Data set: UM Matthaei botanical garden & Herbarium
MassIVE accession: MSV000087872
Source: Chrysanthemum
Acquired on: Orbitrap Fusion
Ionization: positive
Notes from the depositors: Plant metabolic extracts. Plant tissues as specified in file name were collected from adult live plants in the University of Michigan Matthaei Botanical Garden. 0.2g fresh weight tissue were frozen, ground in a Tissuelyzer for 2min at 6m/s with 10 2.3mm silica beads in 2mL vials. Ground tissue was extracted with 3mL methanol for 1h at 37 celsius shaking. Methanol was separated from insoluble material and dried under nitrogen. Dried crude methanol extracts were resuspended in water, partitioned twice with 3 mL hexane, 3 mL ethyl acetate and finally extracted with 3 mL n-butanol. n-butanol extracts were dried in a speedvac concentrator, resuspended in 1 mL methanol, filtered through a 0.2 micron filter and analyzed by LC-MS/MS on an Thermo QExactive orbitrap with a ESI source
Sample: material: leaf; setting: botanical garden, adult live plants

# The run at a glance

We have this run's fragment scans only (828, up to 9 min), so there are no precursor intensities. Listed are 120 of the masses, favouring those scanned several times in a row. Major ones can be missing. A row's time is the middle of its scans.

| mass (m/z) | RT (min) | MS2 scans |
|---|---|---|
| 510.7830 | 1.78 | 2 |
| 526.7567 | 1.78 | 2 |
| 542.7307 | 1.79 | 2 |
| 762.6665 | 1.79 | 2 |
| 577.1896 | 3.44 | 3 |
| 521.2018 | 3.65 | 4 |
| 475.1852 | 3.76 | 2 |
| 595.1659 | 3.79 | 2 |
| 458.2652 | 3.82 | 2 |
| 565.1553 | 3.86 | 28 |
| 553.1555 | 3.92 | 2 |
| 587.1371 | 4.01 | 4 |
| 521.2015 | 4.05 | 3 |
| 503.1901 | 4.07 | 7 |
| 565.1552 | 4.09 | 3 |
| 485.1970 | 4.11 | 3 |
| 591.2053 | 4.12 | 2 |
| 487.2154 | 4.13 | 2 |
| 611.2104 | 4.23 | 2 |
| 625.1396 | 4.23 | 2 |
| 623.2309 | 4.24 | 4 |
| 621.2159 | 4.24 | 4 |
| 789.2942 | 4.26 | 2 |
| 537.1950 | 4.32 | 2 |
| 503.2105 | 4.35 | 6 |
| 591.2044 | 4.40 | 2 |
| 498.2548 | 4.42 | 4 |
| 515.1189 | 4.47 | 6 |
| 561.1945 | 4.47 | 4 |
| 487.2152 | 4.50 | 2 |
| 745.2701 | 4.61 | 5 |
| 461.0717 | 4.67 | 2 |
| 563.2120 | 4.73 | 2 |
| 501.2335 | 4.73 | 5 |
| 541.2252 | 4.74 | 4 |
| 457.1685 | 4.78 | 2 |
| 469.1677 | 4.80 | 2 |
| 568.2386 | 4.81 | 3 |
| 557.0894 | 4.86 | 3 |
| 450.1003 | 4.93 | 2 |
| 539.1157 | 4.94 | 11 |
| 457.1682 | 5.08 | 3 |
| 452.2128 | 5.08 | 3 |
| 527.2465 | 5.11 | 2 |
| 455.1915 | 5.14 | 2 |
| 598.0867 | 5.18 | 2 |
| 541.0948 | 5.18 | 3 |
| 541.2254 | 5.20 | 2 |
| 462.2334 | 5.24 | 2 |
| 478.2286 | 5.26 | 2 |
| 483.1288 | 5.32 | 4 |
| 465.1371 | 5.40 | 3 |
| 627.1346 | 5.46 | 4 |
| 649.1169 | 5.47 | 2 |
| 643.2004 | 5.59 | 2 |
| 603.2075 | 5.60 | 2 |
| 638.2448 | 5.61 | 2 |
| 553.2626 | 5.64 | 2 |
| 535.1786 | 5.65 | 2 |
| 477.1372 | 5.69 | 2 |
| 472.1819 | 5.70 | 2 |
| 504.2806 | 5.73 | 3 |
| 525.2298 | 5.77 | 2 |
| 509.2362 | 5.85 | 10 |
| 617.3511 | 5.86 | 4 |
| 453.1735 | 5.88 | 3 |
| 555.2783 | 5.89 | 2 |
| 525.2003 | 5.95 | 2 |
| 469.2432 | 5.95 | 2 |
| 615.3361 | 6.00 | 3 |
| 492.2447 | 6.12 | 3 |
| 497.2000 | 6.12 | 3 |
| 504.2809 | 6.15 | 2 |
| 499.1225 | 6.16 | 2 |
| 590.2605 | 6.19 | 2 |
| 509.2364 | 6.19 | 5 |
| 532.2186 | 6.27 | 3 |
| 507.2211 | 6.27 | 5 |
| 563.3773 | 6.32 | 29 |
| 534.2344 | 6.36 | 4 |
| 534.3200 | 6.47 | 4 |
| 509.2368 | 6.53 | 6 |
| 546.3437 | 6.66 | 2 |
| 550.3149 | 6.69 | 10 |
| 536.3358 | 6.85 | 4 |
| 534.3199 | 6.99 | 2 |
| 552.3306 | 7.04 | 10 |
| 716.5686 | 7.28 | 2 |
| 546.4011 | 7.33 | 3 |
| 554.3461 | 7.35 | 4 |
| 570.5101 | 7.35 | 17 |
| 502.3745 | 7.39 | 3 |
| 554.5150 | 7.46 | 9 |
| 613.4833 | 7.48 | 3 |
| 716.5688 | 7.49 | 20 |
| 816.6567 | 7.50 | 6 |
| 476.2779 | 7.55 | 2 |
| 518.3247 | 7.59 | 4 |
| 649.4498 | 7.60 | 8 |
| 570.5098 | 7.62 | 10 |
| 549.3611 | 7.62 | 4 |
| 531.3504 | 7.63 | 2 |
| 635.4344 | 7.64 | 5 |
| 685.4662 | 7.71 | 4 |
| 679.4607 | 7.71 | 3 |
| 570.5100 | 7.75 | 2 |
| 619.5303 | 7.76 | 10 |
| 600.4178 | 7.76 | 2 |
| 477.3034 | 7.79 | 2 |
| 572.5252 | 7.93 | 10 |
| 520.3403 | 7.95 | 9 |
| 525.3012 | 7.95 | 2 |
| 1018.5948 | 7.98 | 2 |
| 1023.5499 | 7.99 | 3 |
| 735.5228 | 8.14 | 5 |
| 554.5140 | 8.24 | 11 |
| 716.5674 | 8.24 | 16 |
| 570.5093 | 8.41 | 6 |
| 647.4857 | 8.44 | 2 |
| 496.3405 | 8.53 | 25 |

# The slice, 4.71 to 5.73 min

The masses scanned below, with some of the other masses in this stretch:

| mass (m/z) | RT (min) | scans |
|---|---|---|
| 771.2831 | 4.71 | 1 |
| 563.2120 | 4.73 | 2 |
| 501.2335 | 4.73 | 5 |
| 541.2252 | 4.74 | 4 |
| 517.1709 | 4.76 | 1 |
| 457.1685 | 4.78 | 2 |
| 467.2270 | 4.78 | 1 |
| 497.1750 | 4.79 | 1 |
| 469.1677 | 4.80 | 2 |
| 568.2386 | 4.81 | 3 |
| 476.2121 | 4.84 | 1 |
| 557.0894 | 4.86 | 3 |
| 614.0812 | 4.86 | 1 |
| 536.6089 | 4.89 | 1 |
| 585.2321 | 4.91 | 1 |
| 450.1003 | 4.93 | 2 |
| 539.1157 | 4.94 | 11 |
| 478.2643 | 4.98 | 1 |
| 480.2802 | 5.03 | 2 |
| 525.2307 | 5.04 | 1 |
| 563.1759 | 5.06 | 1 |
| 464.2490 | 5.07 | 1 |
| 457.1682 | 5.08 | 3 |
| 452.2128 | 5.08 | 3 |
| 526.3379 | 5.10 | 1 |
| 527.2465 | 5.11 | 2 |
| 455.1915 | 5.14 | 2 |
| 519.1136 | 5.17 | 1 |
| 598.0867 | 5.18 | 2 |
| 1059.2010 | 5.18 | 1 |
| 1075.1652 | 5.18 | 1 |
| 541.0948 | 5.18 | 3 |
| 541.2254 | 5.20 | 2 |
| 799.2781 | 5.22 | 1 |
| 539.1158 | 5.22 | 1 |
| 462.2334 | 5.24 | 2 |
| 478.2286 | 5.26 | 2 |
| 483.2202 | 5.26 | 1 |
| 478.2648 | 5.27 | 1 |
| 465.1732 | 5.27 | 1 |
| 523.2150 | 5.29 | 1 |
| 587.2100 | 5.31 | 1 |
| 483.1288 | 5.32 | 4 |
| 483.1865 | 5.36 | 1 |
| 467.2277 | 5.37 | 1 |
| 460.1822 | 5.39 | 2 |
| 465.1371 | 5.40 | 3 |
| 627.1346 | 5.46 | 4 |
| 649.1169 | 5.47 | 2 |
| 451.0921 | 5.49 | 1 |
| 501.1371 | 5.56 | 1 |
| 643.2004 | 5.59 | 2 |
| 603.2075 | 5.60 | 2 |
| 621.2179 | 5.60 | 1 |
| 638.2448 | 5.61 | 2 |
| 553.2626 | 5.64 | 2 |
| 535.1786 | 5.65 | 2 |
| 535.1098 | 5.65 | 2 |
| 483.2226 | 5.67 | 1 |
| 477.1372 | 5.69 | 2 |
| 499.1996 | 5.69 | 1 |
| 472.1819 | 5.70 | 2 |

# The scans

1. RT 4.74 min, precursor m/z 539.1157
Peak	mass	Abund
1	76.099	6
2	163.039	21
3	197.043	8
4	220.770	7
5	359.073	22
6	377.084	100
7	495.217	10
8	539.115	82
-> Likely formula C25H24O12 ([M+Na]+, ion C25H24NaO12+). (p = 0.98).
Chance of each structure for C25H24O12 [M+Na]+: Cynarin, O=C(C=Cc1ccc(O)c(O)c1)OC1CC(OC(=O)C=Cc2ccc(O)c(O)c2)(C(=O)O)CC(O)C1O: 22%; Isochlorogenic acid A, O=C(C=Cc1ccc(O)c(O)c1)OC1CC(O)(C(=O)O)CC(OC(=O)C=Cc2ccc(O)c(O)c2)C1O: 20%; 3,4-di-O-caffeoylquinic acid, O=C(C=Cc1ccc(O)c(O)c1)OC1CC(O)(C(=O)O)CC(O)C1OC(=O)C=Cc1ccc(O)c(O)c1: 9%; 1,4-Dicaffeoylquinic acid, O=C(C=Cc1ccc(O)c(O)c1)OC1C(O)CC(OC(=O)C=Cc2ccc(O)c(O)c2)(C(=O)O)CC1O: 8%; something else: 41%
Peak assignments: 163.039 C9H7O3+; 197.043 C7H10NaO5+; 359.073 C16H16NaO8+; 377.084 C16H18NaO9+; 539.115 precursor

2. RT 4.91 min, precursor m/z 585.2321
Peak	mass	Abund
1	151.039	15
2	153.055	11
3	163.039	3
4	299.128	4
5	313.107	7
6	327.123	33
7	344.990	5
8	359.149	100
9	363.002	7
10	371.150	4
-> Likely formula C31H36O11 ([M+H]+, ion C31H37O11+). (p = 0.78).
Peak assignments: 151.039 C8H7O3+; 153.055 C8H9O3+; 299.128 C18H19O4+; 313.107 C18H17O5+; 327.123 C19H19O5+; 359.149 C20H23O6+; 371.150 C21H23O6+

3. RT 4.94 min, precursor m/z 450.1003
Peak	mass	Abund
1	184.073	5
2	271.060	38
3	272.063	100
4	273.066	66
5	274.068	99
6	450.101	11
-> Losses from the precursor: C6H8O6 to 274.068. Tentative formulas, best first: C18H21NNaO11+ 0.75; C24H20NO6S+ 0.14; C16H24N3O8S2+ 0.08. Top candidate: [M+Na]+ of C18H21NO11. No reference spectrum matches.

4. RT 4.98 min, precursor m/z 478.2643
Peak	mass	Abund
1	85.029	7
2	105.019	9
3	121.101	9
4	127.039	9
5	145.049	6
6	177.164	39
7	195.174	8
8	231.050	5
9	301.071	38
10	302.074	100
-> Composition C22H40NO10+; not identified further. This scan alone may not settle the call. Some main peaks are unassigned, so the spectrum may be mixed.

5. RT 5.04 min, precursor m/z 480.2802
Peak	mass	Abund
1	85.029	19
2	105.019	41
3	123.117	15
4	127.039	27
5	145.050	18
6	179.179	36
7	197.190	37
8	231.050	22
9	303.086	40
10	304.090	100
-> Best ion formula, uncertain: C22H42NO10+. (p = 0.78).
Peak assignments: 85.029 C4H5O2+; 105.019 C3H5O4+; 123.117 C9H15+; 127.039 C6H7O3+; 145.050 C6H9O4+; 179.179 C13H23+; 197.190 C13H25O+; 231.050 C9H11O7+

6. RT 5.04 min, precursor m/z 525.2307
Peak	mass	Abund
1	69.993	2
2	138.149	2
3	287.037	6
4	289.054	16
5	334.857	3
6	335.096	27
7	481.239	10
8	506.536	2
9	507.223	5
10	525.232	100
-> Likely formula C24H38O11 ([M+Na]+, ion C24H38NaO11+). This scan alone may not settle the call. (p = 0.92).
Peak assignments: 287.037 C9H12NaO9+; 289.054 C9H14NaO9+; 335.096 C11H20NaO10+; 507.223 C24H36NaO10+; 525.232 precursor

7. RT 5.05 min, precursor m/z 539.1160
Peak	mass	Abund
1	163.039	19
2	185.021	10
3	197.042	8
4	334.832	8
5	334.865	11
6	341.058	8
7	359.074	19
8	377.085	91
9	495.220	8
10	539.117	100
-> Likely formula C25H24O12 ([M+Na]+, ion C25H24NaO12+). (p = 0.94).
Chance of each structure for C25H24O12 [M+Na]+: Cynarin, O=C(C=Cc1ccc(O)c(O)c1)OC1CC(OC(=O)C=Cc2ccc(O)c(O)c2)(C(=O)O)CC(O)C1O: 22%; Isochlorogenic acid A, O=C(C=Cc1ccc(O)c(O)c1)OC1CC(O)(C(=O)O)CC(OC(=O)C=Cc2ccc(O)c(O)c2)C1O: 20%; 3,4-di-O-caffeoylquinic acid, O=C(C=Cc1ccc(O)c(O)c1)OC1CC(O)(C(=O)O)CC(O)C1OC(=O)C=Cc1ccc(O)c(O)c1: 9%; 1,4-Dicaffeoylquinic acid, O=C(C=Cc1ccc(O)c(O)c1)OC1C(O)CC(OC(=O)C=Cc2ccc(O)c(O)c2)(C(=O)O)CC1O: 8%; something else: 41%
Peak assignments: 163.039 C9H7O3+; 185.021 C9H6NaO3+; 359.074 C16H16NaO8+; 377.085 C16H18NaO9+; 539.117 precursor

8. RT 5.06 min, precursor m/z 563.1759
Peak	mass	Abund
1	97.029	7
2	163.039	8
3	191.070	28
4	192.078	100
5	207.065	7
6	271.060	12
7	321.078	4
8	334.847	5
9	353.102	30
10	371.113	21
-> Likely formula C27H30O13 ([M+H]+, ion C27H31O13+). (p = 0.90).
Peak assignments: 97.029 C5H5O2+; 163.039 C9H7O3+; 191.070 C11H11O3+; 192.078 C11H12O3+•; 207.065 C11H11O4+; 321.078 C19H13O5+; 353.102 C20H17O6+; 371.113 C20H19O7+

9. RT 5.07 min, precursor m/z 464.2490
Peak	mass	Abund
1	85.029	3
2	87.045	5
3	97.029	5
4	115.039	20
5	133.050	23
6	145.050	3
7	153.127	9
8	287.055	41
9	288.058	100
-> Composition C21H38NO10+; not identified further. This scan alone may not settle the call. Some main peaks are unassigned, so the spectrum may be mixed.

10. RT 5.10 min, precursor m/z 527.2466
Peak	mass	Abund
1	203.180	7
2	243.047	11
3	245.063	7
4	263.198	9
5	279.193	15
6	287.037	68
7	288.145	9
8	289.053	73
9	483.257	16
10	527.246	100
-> Likely formula C24H40O11 ([M+Na]+, ion C24H40NaO11+). (p = 0.87).
Peak assignments: 203.180 C15H23+; 243.047 C8H12NaO7+; 245.063 C8H14NaO7+; 263.198 C15H28NaO2+; 279.193 C15H28NaO3+; 287.037 C9H12NaO9+; 289.053 C9H14NaO9+; 483.257 C23H40NaO9+; 527.246 precursor

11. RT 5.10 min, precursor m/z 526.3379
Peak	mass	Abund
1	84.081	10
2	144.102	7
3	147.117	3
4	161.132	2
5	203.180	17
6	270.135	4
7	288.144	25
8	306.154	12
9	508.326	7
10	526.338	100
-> Best ion formula, uncertain: C28H48NO8+. (p = 0.75).
Peak assignments: 84.081 C5H10N+; 144.102 C7H14NO2+; 147.117 C11H15+; 161.132 C12H17+; 203.180 C15H23+; 270.135 C13H20NO5+; 288.144 C13H22NO6+; 508.326 C28H46NO7+; 526.338 precursor

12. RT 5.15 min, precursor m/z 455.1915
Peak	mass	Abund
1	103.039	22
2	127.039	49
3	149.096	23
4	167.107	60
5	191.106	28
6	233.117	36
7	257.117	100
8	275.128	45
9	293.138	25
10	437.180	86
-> Composition C22H31O10+; not identified further. (p = 1.00).
Peak assignments: 103.039 C4H7O3+; 127.039 C6H7O3+; 149.096 C10H13O+; 167.107 C10H15O2+; 191.106 C12H15O2+; 233.117 C14H17O3+; 257.117 C16H17O3+; 275.128 C16H19O4+; 293.138 C16H21O5+; 437.180 C22H29O9+

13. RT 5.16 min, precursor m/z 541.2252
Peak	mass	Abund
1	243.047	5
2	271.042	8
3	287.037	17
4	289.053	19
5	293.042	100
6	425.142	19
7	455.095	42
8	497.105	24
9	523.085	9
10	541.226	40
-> Likely formula C24H38O12 ([M+Na]+, ion C24H38NaO12+). This scan alone may not settle the call. (p = 0.92).
Peak assignments: 287.037 C9H12NaO9+; 289.053 C9H14NaO9+; 425.142 C18H26NaO10+; 541.226 precursor

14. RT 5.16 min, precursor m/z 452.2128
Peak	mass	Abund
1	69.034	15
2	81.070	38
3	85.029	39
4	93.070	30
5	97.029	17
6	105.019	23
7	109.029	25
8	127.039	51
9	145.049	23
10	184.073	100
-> By mass alone: 105.019 C3H5O4+, 97.029 C5H5O2+, 93.070 C7H9+, 85.029 C4H5O2+, 81.070 C6H9+, 69.034 C4H5O+. No confident formula. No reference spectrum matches.

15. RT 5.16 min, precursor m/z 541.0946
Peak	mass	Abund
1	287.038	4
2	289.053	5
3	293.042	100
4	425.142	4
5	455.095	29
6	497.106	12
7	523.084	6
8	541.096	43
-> [M+Na]+ of C24H22O13; probably O=C(O)CC(=O)OCC1OC(Oc2cc(O)c3c(=O)cc(-c4ccc(O)cc4)oc3c2)C(O)C(O)C1O or a near isomer. (p = 0.83).
Chance of each structure for C24H22O13 [M+Na]+: O=C(O)CC(=O)OCC1OC(Oc2cc(O)c3c(=O)cc(-c4ccc(O)cc4)oc3c2)C(O)C(O)C1O: 16%; Malonylgenistin, O=C(O)CC(=O)OCC1OC(Oc2cc(O)c3c(=O)c(-c4ccc(O)cc4)coc3c2)C(O)C(O)C1O: 6%; something else: 78%
Peak assignments: 289.053 C9H14NaO9+; 293.042 C15H10NaO5+; 455.095 C21H20NaO10+; 497.106 C23H22NaO11+; 541.096 precursor

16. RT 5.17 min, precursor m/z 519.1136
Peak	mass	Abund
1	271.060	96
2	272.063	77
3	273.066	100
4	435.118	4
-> Appears at about the same time as scan 15, and together they fit one molecule, C24H22O13, as [M+Na]+ there and [M+H]+ here. That would make the ion C24H23O13+.
Peak assignments: 271.060 C15H11O5+

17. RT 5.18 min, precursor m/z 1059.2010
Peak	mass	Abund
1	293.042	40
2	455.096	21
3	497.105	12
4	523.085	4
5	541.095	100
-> Elutes with scan 15, and together they fit one molecule, C24H22O13, as [M+Na]+ there and [2M+Na]+ here. So this ion is probably C48H44NaO26+.

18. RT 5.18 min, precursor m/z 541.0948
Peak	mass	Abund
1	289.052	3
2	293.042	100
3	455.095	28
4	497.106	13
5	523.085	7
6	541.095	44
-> [M+Na]+ of C24H22O13; probably O=C(O)CC(=O)OCC1OC(Oc2cc(O)c3c(=O)cc(-c4ccc(O)cc4)oc3c2)C(O)C(O)C1O or a near isomer. (p = 0.83).
Chance of each structure for C24H22O13 [M+Na]+: O=C(O)CC(=O)OCC1OC(Oc2cc(O)c3c(=O)cc(-c4ccc(O)cc4)oc3c2)C(O)C(O)C1O: 16%; Malonylgenistin, O=C(O)CC(=O)OCC1OC(Oc2cc(O)c3c(=O)c(-c4ccc(O)cc4)coc3c2)C(O)C(O)C1O: 6%; something else: 78%
Peak assignments: 293.042 C15H10NaO5+; 455.095 C21H20NaO10+; 497.106 C23H22NaO11+; 523.085 C24H20NaO12+; 541.095 precursor

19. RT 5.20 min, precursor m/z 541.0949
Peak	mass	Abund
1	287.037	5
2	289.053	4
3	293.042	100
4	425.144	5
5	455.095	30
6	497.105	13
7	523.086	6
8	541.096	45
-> [M+Na]+ of C24H22O13; probably O=C(O)CC(=O)OCC1OC(Oc2cc(O)c3c(=O)cc(-c4ccc(O)cc4)oc3c2)C(O)C(O)C1O or a near isomer. (p = 0.82).
Chance of each structure for C24H22O13 [M+Na]+: O=C(O)CC(=O)OCC1OC(Oc2cc(O)c3c(=O)cc(-c4ccc(O)cc4)oc3c2)C(O)C(O)C1O: 16%; Malonylgenistin, O=C(O)CC(=O)OCC1OC(Oc2cc(O)c3c(=O)c(-c4ccc(O)cc4)coc3c2)C(O)C(O)C1O: 6%; something else: 78%
Peak assignments: 289.053 C9H14NaO9+; 293.042 C15H10NaO5+; 455.095 C21H20NaO10+; 497.105 C23H22NaO11+; 523.086 C24H20NaO12+; 541.096 precursor

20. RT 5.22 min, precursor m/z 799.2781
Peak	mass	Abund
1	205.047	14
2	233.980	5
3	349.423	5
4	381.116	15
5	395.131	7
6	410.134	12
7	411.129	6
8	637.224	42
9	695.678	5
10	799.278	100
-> Likely formula C38H48O17 ([M+Na]+, ion C38H48NaO17+). (p = 0.96).
Chance of each structure for C38H48O17 [M+Na]+: COc1cc(C2Oc3c(OC)cc(C=CCO)cc3C2CO)cc(OC)c1OC(CO)C(O)c1cc(OC)c(OC2OC(CO)C(O)C(O)C2O)c(OC)c1 (in silico): 6%; COc1cc(C2OCC3C(c4cc(OC)c(OC(CO)C(O)c5cc(OC)c(OC6OC(CO)C(O)C(O)C6O)c(OC)c5)c(OC)c4)OCC23)ccc1O (in silico): 5%; something else: 89%
Peak assignments: 205.047 C9H10NaO4+; 381.116 C16H22NaO9+; 410.134 C21H23NaO7+•; 799.278 precursor

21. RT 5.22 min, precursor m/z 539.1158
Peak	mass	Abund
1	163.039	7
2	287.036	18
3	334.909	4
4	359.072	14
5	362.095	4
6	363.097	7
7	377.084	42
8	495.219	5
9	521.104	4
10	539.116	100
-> Likely formula C25H24O12 ([M+Na]+, ion C25H24NaO12+). (p = 0.94).
Chance of each structure for C25H24O12 [M+Na]+: Cynarin, O=C(C=Cc1ccc(O)c(O)c1)OC1CC(OC(=O)C=Cc2ccc(O)c(O)c2)(C(=O)O)CC(O)C1O: 22%; Isochlorogenic acid A, O=C(C=Cc1ccc(O)c(O)c1)OC1CC(O)(C(=O)O)CC(OC(=O)C=Cc2ccc(O)c(O)c2)C1O: 20%; 3,4-di-O-caffeoylquinic acid, O=C(C=Cc1ccc(O)c(O)c1)OC1CC(O)(C(=O)O)CC(O)C1OC(=O)C=Cc1ccc(O)c(O)c1: 9%; 1,4-Dicaffeoylquinic acid, O=C(C=Cc1ccc(O)c(O)c1)OC1C(O)CC(OC(=O)C=Cc2ccc(O)c(O)c2)(C(=O)O)CC1O: 8%; something else: 41%
Peak assignments: 163.039 C9H7O3+; 377.084 C16H18NaO9+; 539.116 precursor

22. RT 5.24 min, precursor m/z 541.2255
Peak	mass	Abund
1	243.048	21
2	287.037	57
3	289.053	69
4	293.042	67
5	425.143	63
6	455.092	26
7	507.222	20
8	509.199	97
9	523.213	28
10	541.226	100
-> Likely formula C24H38O12 ([M+Na]+, ion C24H38NaO12+). This scan alone may not settle the call. (p = 0.91).
Peak assignments: 243.048 C8H12NaO7+; 289.053 C9H14NaO9+; 425.143 C18H26NaO10+; 509.199 C23H34NaO11+; 541.226 precursor

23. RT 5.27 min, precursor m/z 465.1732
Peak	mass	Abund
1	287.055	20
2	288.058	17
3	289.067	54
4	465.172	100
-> No confident formula. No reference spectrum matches.

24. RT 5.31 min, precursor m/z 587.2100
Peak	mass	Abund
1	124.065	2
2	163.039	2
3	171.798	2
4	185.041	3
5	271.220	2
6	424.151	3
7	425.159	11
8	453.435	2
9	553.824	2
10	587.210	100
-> Best ion formula, uncertain: C28H36NaO12+. (p = 0.70).
Chance of each structure for C28H36O12 [M+Na]+: Traxillaside, COc1cc(CC2C(=O)OCC2Cc2cc(OC)c(OC)c(OC)c2)ccc1OC1OC(CO)C(O)C(O)C1O: 34%; something else: 66%
Peak assignments: 163.039 C9H7O3+; 424.151 C22H25NaO7+•; 425.159 C22H26NaO7+; 587.210 precursor

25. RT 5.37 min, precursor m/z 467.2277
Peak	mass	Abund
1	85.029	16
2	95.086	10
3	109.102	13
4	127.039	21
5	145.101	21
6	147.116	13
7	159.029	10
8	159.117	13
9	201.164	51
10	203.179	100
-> Composition C24H35O9+; not identified further. This scan alone may not settle the call. (p = 0.94).
Peak assignments: 85.029 C4H5O2+; 95.086 C7H11+; 109.102 C8H13+; 127.039 C6H7O3+; 145.101 C11H13+; 159.029 C6H7O5+; 159.117 C12H15+; 201.164 C15H21+; 203.179 C15H23+

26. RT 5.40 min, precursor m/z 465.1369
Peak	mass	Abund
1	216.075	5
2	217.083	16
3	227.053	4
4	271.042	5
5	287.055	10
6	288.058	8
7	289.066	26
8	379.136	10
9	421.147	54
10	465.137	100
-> Likely formula C20H26O11 ([M+Na]+, ion C20H26NaO11+). This scan alone may not settle the call. (p = 0.90).
Chance of each structure for C20H26O11 [M+Na]+: CC=Cc1cc(OC)c(OC2OC(COC(=O)CC(=O)O)C(O)C(O)C2O)c(OC)c1 (in silico): 16%; something else: 84%
Peak assignments: 216.075 C11H13NaO3+•; 217.083 C11H14NaO3+; 227.053 C8H12NaO6+; 287.055 C13H12NaO6+; 379.136 C17H24NaO8+; 421.147 C19H26NaO9+; 465.137 precursor

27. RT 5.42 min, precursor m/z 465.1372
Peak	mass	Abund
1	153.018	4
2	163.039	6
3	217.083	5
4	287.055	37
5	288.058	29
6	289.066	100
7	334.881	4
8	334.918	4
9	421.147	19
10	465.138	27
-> Composition C20H26NaO11+; not identified further. This scan alone may not settle the call.

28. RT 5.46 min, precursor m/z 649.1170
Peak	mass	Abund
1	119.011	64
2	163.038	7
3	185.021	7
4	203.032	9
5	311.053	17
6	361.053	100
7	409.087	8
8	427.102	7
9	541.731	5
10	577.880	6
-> Likely formula C30H26O15 ([M+Na]+, ion C30H26NaO15+). Another ion of the same compound would help confirm this. (p = 0.89).
Peak assignments: 119.011 C5H4NaO2+; 203.032 C9H8NaO4+; 311.053 C15H12NaO6+; 361.053 C15H14NaO9+

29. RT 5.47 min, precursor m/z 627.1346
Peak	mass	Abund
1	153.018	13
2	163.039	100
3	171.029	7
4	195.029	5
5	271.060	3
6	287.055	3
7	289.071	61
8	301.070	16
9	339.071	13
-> Comes out with scan 28, and the two masses fit one molecule, C30H26O15, as [M+Na]+ there and [M+H]+ here. So this ion is probably C30H27O15+.
Peak assignments: 153.018 C7H5O4+; 163.039 C9H7O3+; 171.029 C7H7O5+; 195.029 C9H7O5+; 289.071 C15H13O6+; 339.071 C15H15O9+

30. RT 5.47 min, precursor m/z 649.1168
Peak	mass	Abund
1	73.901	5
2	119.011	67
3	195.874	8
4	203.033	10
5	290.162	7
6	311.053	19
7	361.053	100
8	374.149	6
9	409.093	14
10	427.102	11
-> Likely formula C30H26O15 ([M+Na]+, ion C30H26NaO15+). Another ion of the same compound would help confirm this. (p = 0.89).
Peak assignments: 119.011 C5H4NaO2+; 203.033 C9H8NaO4+; 311.053 C15H12NaO6+; 361.053 C15H14NaO9+

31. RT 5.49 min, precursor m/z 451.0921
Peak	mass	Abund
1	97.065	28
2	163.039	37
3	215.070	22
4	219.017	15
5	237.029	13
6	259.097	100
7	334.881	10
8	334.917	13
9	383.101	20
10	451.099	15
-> By mass alone: 97.065 C6H9O+. Tentative formulas, best first: C18H19N4O8S+ 0.35. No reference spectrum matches.

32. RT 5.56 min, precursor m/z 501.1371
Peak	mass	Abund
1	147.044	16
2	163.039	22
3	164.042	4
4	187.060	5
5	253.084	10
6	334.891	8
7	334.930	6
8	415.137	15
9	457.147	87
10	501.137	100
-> Likely formula C23H26O11 ([M+Na]+, ion C23H26NaO11+). (p = 0.92).
Peak assignments: 147.044 C9H7O2+; 163.039 C9H7O3+; 187.060 C8H11O5+; 253.084 C14H14NaO3+; 415.137 C20H24NaO8+; 457.147 C22H26NaO9+; 501.137 precursor

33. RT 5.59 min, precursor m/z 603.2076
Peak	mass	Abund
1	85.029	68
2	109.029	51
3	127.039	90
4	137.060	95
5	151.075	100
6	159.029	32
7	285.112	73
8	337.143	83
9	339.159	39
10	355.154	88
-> Composition C30H35O13+; not identified further. (p = 0.97).
Peak assignments: 85.029 C4H5O2+; 109.029 C6H5O2+; 127.039 C6H7O3+; 137.060 C8H9O2+; 151.075 C9H11O2+; 159.029 C6H7O5+; 285.112 C17H17O4+; 337.143 C21H21O4+; 339.159 C21H23O4+; 355.154 C21H23O5+

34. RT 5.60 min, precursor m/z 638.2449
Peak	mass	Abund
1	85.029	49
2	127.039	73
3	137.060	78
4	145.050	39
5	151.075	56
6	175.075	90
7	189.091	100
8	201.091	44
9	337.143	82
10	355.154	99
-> Likely formula C30H36O14 ([M+NH4]+, ion C30H40NO14+). (p = 1.00). Likely class: Lignan glycosides.
Chance of each structure for C30H36O14 [M+NH4]+: COc1ccc(C2OCC3C(c4ccc(OC5OC(COC(=O)CC(=O)O)C(O)C(O)C5O)c(OC)c4)OCC23)cc1OC (in silico): 18%; something else: 82%
Peak assignments: 85.029 C4H5O2+; 127.039 C6H7O3+; 137.060 C8H9O2+; 145.050 C6H9O4+; 151.075 C9H11O2+; 175.075 C11H11O2+; 189.091 C12H13O2+; 201.091 C13H13O2+; 337.143 C21H21O4+; 355.154 C21H23O5+

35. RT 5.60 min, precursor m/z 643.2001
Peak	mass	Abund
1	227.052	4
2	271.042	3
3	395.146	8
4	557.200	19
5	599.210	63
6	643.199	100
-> Comes out with scan 34, and the two masses fit one molecule, C30H36O14, as [M+NH4]+ there and [M+Na]+ here. The ion is then C30H36NaO14+.
Chance of each structure for C30H36O14 [M+Na]+: COc1ccc(CC2COC(=O)C2Cc2ccc(OC3OC(COC(=O)CC(=O)O)C(O)C(O)C3O)c(OC)c2)cc1OC (in silico): 7%; COc1ccc(CC2C(=O)OCC2Cc2ccc(OC3OC(COC(=O)CC(=O)O)C(O)C(O)C3O)c(OC)c2)cc1OC (in silico): 4%; something else: 89%
Peak assignments: 271.042 C9H12NaO8+; 395.146 C21H24NaO6+; 557.200 C27H34NaO11+; 599.210 C29H36NaO12+; 643.199 precursor

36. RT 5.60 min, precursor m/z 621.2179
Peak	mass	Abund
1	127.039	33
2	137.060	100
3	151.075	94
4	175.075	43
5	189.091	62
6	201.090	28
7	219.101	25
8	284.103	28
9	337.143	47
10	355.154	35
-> Comes out with scan 34, and together they fit one molecule, C30H36O14, as [M+NH4]+ there and [M+H]+ here. The ion is then C30H37O14+.
Chance of each structure for C30H36O14 [M+H]+: COc1ccc(C2OCC3C(c4ccc(OC5OC(COC(=O)CC(=O)O)C(O)C(O)C5O)c(OC)c4)OCC23)cc1OC (in silico): 18%; something else: 82%
Peak assignments: 127.039 C6H7O3+; 137.060 C8H9O2+; 151.075 C9H11O2+; 175.075 C11H11O2+; 189.091 C12H13O2+; 337.143 C21H21O4+; 355.154 C21H23O5+

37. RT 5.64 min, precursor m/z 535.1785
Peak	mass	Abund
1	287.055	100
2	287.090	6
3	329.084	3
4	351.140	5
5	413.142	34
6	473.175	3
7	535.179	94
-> Likely formula C24H32O12 ([M+Na]+, ion C24H32NaO12+). (p = 0.96).
Peak assignments: 287.090 C14H16NaO5+; 413.142 C17H26NaO10+; 535.179 precursor

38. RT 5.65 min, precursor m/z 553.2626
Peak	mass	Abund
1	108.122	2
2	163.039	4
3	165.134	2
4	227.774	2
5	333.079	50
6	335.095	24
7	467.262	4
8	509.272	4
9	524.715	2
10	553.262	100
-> Likely formula C26H42O11 ([M+Na]+, ion C26H42NaO11+). (p = 0.96). Likely class: Prenol lipids.
Peak assignments: 163.039 C9H7O3+; 333.079 C11H18NaO10+; 335.095 C11H20NaO10+; 467.262 C23H40NaO8+; 509.272 C25H42NaO9+; 553.262 precursor

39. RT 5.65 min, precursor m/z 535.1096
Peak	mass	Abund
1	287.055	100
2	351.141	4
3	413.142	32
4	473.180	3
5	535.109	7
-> Tentatively UNII-Y21Y84KXUM, O=C(O)CC(=O)OCC1OC(Oc2c(-c3ccc(O)cc3)oc3cc(O)cc(O)c3c2=O)C(O)C(O)C1O or a related isomer (C24H22O14, [M+H]+). This scan alone may not settle the call. (p = 0.62).
Peak assignments: 287.055 C15H11O6+; 535.109 precursor

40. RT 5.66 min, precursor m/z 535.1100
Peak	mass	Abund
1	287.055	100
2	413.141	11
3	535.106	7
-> Tentatively UNII-Y21Y84KXUM, O=C(O)CC(=O)OCC1OC(Oc2c(-c3ccc(O)cc3)oc3cc(O)cc(O)c3c2=O)C(O)C(O)C1O or a related isomer (C24H22O14, [M+H]+). This scan alone may not settle the call. (p = 0.59).
Peak assignments: 287.055 C15H11O6+; 535.106 precursor

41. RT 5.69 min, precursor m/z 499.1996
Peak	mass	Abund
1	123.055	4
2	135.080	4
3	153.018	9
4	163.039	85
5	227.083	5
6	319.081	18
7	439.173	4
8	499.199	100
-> Likely formula C23H28O11 ([M+NH4]+, ion C23H32NO11+). What was isolated is the M+1 isotope of that ion. (p = 0.74)

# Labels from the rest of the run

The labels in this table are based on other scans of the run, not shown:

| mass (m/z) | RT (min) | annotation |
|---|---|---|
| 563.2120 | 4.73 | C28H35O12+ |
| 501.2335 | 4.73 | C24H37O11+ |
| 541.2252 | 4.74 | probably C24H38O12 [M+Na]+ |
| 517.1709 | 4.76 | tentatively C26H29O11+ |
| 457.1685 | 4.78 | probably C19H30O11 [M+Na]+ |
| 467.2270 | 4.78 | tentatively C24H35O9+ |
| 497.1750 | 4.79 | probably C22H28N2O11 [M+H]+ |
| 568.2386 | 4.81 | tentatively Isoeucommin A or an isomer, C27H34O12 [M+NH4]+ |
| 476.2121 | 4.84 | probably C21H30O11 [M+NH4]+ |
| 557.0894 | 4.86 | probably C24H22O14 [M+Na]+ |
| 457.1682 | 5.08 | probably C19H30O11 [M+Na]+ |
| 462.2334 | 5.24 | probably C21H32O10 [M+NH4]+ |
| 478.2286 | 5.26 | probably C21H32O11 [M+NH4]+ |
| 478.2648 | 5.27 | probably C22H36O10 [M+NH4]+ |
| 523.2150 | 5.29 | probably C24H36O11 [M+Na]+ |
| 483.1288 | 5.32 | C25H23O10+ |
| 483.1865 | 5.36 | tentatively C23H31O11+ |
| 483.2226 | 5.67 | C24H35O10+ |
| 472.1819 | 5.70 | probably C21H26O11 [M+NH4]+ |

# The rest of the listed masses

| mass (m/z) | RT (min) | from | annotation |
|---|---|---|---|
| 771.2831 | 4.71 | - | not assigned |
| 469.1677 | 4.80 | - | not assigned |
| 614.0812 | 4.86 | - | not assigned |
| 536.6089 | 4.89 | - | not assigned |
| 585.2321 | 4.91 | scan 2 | probably C31H36O11 [M+H]+ |
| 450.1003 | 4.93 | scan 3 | not assigned |
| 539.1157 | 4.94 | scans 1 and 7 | probably C25H24O12 [M+Na]+ |
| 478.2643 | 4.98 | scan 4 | probably C22H40NO10+ (the spectrum may be mixed) |
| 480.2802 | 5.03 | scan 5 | tentatively C22H42NO10+ |
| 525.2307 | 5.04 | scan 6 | probably C24H38O11 [M+Na]+ |
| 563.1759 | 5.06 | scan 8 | probably C27H30O13 [M+H]+ |
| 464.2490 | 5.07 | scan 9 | probably C21H38NO10+ (the spectrum may be mixed) |
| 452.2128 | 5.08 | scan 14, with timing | probably [M+NH4]+ of the molecule that gives 457.1682 (C19H30O11) |
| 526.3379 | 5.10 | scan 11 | tentatively C28H48NO8+ |
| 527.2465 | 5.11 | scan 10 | probably C24H40O11 [M+Na]+ |
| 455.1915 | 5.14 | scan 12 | C22H31O10+ |
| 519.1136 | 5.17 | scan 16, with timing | probably [M+H]+ of the molecule that gives 541.0948 (C24H22O13) |
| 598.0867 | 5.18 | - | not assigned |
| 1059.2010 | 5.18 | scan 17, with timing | probably [2M+Na]+ of the molecule that gives 541.0948 (C24H22O13) |
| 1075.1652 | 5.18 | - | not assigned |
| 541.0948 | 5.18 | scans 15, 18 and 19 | likely O=C(O)CC(=O)OCC1OC(Oc2cc(O)c3c(=O)cc(-c4ccc(O)cc4)oc3c2)C(O)C(O)C1O or an isomer, C24H22O13 [M+Na]+ |
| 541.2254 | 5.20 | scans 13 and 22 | probably C24H38O12 [M+Na]+ |
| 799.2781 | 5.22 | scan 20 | probably C38H48O17 [M+Na]+ |
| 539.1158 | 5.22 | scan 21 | probably C25H24O12 [M+Na]+ |
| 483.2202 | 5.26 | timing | probably [M+Na]+ of the molecule that gives 478.2648 (C22H36O10) |
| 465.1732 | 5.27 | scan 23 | not assigned |
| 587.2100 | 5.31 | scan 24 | tentatively C28H36NaO12+ |
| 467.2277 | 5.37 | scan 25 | probably C24H35O9+ |
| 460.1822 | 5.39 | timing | probably [M+NH4]+ of the molecule that gives 465.1371 (C20H26O11) |
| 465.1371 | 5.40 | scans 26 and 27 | probably C20H26O11 [M+Na]+ |
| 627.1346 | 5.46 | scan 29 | probably C30H26O15 [M+H]+ |
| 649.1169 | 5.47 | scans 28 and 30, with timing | probably [M+Na]+ of the molecule that gives 627.1346 (C30H26O15) |
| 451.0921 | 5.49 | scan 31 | not assigned |
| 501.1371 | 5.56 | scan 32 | probably C23H26O11 [M+Na]+ |
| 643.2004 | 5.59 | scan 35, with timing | probably [M+Na]+ of the molecule that gives 621.2179 (C30H36O14) |
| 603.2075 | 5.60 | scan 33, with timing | probably [M+H-H2O]+ of the molecule that gives 621.2179 (C30H36O14) |
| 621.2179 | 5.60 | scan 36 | probably C30H36O14 [M+H]+ |
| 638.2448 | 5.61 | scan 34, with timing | probably [M+NH4]+ of the molecule that gives 621.2179 (C30H36O14) |
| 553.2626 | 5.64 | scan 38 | probably C26H42O11 [M+Na]+ |
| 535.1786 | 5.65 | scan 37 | probably C24H32O12 [M+Na]+ |
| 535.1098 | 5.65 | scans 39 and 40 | tentatively UNII-Y21Y84KXUM or an isomer, C24H22O14 [M+H]+ |
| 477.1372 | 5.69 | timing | probably [M+Na]+ of the molecule that gives 472.1819 (C21H26O11) |
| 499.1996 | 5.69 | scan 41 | perhaps an isotope peak of C23H32NO11+ |

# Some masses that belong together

- At 5.08 min, 2 masses probably come from one molecule, C19H30O11: 457.1682 [M+Na]+ and 452.2128 [M+NH4]+.
- At 5.18 min, 3 masses probably come from one molecule, likely O=C(O)CC(=O)OCC1OC(Oc2cc(O)c3c(=O)cc(-c4ccc(O)cc4)oc3c2)C(O)C(O)C1O or an isomer (C24H22O13): 541.0948 [M+Na]+, 519.1136 [M+H]+ and 1059.2010 [2M+Na]+.
- At 5.27 min, 2 masses probably come from one molecule, C22H36O10: 478.2648 [M+NH4]+ and 483.2202 [M+Na]+.
- At 5.40 min, 2 masses probably come from one molecule, C20H26O11: 465.1371 [M+Na]+ and 460.1822 [M+NH4]+.
- At 5.46 min, 2 masses probably come from one molecule, C30H26O15: 627.1346 [M+H]+ and 649.1169 [M+Na]+.
- At 5.60 min, 4 masses probably come from one molecule, C30H36O14: 621.2179 [M+H]+, 643.2004 [M+Na]+, 638.2448 [M+NH4]+ and 603.2075 [M+H-H2O]+.
- At 5.70 min, 2 masses probably come from one molecule, C21H26O11: 472.1819 [M+NH4]+ and 477.1372 [M+Na]+.